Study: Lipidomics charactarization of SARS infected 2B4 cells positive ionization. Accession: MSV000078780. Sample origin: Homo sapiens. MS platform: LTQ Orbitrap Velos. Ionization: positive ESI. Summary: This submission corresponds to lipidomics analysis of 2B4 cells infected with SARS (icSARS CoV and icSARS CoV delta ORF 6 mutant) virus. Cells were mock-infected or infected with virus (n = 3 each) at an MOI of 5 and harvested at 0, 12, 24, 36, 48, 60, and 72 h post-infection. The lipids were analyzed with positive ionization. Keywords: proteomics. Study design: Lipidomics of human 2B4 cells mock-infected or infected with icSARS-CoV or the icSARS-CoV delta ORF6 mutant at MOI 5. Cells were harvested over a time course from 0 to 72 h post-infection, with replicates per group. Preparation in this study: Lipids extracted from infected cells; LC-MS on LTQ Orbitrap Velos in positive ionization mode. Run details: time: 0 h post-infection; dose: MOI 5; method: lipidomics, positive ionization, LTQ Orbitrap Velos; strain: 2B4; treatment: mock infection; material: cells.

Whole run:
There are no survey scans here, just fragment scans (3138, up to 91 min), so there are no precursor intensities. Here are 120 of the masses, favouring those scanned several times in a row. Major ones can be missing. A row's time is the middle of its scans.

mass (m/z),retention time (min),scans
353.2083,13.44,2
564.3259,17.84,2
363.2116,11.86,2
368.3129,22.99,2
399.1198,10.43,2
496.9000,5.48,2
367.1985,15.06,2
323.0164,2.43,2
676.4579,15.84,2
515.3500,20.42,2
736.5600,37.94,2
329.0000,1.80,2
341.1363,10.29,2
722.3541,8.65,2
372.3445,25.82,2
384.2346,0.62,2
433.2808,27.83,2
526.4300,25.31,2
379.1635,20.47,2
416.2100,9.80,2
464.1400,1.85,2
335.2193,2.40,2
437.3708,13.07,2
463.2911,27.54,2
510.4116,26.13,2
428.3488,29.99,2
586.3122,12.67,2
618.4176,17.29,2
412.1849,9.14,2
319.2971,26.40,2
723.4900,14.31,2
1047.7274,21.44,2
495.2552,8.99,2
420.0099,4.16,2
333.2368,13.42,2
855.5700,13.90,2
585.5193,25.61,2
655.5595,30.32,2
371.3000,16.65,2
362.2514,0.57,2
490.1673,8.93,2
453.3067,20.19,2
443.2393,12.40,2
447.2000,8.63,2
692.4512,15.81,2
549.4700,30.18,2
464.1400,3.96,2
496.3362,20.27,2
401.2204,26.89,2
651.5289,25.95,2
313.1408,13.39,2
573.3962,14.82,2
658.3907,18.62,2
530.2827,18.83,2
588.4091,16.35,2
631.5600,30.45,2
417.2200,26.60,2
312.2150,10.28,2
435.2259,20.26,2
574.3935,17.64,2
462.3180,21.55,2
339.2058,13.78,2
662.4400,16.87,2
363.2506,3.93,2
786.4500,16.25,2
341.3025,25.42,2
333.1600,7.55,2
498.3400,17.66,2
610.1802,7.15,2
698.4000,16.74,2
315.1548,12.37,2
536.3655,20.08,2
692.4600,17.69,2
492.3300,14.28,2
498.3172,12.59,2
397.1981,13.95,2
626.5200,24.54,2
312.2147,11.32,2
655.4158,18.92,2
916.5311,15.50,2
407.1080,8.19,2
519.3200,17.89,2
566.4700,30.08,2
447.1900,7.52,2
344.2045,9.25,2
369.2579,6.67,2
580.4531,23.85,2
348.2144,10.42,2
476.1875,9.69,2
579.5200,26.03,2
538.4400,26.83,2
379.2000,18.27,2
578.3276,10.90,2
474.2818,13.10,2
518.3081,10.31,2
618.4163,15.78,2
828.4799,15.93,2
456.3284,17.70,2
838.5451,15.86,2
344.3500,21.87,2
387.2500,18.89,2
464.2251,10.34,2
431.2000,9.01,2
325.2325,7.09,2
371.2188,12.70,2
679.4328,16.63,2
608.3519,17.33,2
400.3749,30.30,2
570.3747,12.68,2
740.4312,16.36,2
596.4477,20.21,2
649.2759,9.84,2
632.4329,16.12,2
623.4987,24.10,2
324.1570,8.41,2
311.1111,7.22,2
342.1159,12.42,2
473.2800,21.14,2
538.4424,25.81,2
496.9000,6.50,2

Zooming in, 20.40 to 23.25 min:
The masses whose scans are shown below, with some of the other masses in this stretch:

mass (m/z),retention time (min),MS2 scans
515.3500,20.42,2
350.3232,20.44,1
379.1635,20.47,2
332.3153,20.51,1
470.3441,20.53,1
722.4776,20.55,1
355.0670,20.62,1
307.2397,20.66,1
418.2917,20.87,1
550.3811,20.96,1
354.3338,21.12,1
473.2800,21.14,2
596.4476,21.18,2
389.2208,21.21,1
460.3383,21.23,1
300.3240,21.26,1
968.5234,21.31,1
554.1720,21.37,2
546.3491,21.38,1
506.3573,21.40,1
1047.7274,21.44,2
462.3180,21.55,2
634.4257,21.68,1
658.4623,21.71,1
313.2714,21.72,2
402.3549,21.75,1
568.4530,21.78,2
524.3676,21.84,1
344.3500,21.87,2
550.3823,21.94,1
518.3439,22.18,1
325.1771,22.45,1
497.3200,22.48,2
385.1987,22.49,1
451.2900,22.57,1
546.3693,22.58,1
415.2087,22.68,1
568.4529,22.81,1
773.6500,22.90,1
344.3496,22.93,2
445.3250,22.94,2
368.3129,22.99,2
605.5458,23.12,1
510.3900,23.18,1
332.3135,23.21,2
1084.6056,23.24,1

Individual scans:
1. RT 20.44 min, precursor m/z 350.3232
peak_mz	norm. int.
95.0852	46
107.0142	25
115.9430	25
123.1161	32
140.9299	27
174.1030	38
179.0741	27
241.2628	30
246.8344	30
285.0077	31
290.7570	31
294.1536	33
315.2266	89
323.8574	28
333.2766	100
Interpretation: Low-mass fragments fit 123.1161 C9H15+, 95.0852 C7H11+.

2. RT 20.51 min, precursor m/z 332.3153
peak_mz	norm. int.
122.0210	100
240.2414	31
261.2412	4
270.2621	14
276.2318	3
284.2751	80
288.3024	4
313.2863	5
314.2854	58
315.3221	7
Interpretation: Ion formula probably C19H42NO3+. A better scan would help confirm this.

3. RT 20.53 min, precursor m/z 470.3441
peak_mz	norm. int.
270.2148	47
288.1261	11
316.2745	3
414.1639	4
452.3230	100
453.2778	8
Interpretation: Ion formula probably C26H48NO6+. A better scan would help confirm this. Much of the strong signal is not assigned to this ion.

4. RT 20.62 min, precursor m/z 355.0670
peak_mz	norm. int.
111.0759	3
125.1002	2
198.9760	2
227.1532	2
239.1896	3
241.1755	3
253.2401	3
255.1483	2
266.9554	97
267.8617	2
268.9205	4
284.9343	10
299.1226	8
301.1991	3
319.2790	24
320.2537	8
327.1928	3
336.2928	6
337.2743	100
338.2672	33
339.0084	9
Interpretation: Likely siloxane background ion. A better scan would help confirm this.

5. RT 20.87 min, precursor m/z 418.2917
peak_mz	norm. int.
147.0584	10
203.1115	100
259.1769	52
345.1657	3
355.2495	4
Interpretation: Ion formula probably C25H40NO4+. A better scan would help confirm this. Much of the strong signal is not assigned to this ion.

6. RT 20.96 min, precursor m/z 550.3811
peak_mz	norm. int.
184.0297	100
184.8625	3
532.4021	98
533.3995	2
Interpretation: A weak lead: LPC 20:1, C28H56NO7P, [M+H]+.

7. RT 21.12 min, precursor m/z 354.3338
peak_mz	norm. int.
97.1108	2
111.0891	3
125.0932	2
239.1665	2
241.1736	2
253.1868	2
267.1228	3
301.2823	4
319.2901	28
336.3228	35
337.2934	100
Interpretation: Neutral losses: H2O to 336.3228. Ion formula probably C22H44NO2+. A better scan would help confirm this. Much of the strong signal is not assigned to this ion.

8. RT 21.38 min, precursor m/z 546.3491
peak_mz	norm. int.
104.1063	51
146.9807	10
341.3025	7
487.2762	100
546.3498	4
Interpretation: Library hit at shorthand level: LPC 18:0 | C26H54NO7P | [M+Na]+. (lysophosphatidylcholine)

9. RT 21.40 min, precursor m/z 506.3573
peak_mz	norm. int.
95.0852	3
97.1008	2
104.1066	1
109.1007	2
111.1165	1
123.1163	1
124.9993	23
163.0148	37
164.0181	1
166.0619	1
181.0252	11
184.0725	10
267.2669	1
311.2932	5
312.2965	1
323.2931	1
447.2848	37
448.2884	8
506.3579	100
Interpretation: C26H52NO6P, seen as [M+H]+: LPC O-18:2. Class: ether lysophosphatidylcholine.

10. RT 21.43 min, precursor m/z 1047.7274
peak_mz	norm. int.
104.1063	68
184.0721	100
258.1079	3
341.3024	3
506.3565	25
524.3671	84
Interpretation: Elutes with scan 8, and together they fit one molecule, C26H54NO7P, as [M+Na]+ there and [2M+H]+ here. The ion is then C52H109N2O14P2+.

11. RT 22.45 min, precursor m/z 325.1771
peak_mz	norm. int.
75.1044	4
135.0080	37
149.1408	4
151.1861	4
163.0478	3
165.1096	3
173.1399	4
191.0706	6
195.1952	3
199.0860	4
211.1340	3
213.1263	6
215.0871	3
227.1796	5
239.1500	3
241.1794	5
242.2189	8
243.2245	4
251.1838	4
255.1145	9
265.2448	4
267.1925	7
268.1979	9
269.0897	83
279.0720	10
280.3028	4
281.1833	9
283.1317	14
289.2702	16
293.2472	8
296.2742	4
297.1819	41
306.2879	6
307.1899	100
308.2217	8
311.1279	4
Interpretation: Neutral losses: CO to 297.1819, C3H6 to 283.1317. Ion formula probably C21H25O3+. A better scan would help confirm this.

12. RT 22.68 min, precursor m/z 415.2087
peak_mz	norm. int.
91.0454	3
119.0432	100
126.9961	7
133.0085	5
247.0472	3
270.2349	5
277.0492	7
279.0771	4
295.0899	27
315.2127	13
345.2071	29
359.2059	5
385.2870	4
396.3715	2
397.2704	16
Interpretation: Ion formula probably C24H31O6+. A better scan would help confirm this. Much of the strong signal is not assigned to this ion.

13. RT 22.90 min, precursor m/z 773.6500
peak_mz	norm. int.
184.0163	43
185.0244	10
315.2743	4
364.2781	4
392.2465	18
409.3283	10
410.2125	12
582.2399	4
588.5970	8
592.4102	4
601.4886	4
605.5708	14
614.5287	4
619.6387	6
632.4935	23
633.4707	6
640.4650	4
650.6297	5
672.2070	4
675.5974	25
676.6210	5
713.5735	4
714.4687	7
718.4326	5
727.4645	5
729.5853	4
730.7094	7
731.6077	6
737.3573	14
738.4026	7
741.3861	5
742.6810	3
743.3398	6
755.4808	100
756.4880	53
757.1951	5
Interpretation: Composition C44H90N2O6P+; not identified further. A better scan would help confirm this.

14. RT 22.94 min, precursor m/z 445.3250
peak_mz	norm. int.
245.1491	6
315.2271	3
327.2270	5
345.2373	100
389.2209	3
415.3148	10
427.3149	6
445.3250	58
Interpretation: Neutral losses: CH2O to 415.3148. Candidate ion formulas, none certain: C23H45N2O6+ 0.80; C26H46NaO4+ 0.13. Top candidate: [M+H]+ of C23H44N2O6.

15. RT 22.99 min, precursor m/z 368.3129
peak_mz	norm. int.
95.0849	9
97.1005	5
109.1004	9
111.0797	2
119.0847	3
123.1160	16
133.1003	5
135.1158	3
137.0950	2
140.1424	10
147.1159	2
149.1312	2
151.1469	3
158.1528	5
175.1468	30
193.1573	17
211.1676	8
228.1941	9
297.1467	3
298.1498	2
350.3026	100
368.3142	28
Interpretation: Composition C22H42NO3+; not identified further.

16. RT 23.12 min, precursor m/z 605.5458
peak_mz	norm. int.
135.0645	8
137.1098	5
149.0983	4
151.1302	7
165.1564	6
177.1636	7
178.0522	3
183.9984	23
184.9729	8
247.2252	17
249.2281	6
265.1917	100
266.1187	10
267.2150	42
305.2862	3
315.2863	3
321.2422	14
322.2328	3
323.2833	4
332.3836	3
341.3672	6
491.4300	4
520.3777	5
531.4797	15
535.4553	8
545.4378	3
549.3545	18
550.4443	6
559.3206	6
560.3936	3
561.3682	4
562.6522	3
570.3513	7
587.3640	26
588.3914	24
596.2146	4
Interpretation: Composition C39H73O4+; not identified further. A better scan would help confirm this.

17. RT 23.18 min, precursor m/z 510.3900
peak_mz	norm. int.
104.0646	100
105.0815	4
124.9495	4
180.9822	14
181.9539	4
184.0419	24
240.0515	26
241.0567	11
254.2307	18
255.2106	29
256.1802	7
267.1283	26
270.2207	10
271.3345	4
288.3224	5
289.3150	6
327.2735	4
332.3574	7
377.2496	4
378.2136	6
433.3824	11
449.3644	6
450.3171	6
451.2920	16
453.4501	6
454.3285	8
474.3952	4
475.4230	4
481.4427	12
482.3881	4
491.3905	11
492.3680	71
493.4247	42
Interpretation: Ion formula probably C26H57NO6P+. A better scan would help confirm this.

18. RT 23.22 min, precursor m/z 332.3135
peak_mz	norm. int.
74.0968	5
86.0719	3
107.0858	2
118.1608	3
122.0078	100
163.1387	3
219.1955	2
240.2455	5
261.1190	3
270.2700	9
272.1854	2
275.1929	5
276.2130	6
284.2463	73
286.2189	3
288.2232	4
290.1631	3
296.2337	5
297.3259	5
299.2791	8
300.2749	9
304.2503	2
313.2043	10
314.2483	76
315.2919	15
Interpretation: Ion formula probably C19H42NO3+. A better scan would help confirm this.

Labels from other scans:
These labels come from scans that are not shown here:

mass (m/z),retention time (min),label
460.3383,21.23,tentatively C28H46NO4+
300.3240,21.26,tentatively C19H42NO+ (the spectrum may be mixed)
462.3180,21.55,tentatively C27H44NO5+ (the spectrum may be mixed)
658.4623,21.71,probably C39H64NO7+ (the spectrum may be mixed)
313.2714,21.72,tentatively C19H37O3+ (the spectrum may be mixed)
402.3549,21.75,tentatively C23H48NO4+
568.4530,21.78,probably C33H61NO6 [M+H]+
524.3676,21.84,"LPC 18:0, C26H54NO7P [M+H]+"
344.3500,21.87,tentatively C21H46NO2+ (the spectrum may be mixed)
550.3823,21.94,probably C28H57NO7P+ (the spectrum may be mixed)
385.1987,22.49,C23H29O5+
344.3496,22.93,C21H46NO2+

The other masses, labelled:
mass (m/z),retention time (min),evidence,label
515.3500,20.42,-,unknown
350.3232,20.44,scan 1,unknown
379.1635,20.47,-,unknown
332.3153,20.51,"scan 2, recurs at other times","tentatively C19H42NO3+ (perhaps background, or a peak's tail)"
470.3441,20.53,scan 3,tentatively C26H48NO6+ (the spectrum may be mixed)
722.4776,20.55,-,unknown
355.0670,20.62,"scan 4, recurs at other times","probably a siloxane background ion (perhaps background, or a peak's tail)"
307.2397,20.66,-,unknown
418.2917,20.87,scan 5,tentatively C25H40NO4+ (the spectrum may be mixed)
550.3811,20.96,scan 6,"tentatively LPC 20:1, C28H56NO7P [M+H]+"
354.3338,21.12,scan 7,tentatively C22H44NO2+ (the spectrum may be mixed)
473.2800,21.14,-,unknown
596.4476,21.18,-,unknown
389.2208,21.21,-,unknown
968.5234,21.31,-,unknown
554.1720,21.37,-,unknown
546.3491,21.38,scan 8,"putatively LPC 18:0, C26H54NO7P [M+Na]+"
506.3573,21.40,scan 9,"putatively LPC O-18:2, C26H52NO6P [M+H]+"
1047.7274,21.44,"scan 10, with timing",probably [2M+H]+ of the molecule that gives 546.3491 (putatively LPC 18:0)
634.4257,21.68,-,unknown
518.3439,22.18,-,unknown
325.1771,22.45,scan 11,tentatively C21H25O3+
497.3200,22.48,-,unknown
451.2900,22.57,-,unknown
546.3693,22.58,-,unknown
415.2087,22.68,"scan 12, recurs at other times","tentatively C24H31O6+ (the spectrum may be mixed) (perhaps background, or a peak's tail)"
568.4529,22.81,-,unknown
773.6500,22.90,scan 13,probably C44H90N2O6P+
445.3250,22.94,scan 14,unknown
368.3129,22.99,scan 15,C22H42NO3+
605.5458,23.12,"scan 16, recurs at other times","probably C39H73O4+ (perhaps background, or a peak's tail)"
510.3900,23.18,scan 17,tentatively C26H57NO6P+
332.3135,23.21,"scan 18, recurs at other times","tentatively C19H42NO3+ (perhaps background, or a peak's tail)"
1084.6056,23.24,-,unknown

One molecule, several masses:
- At 21.38 min, 2 masses probably come from one molecule, putatively LPC 18:0 (C26H54NO7P): 546.3491 [M+Na]+ and 1047.7274 [2M+H]+.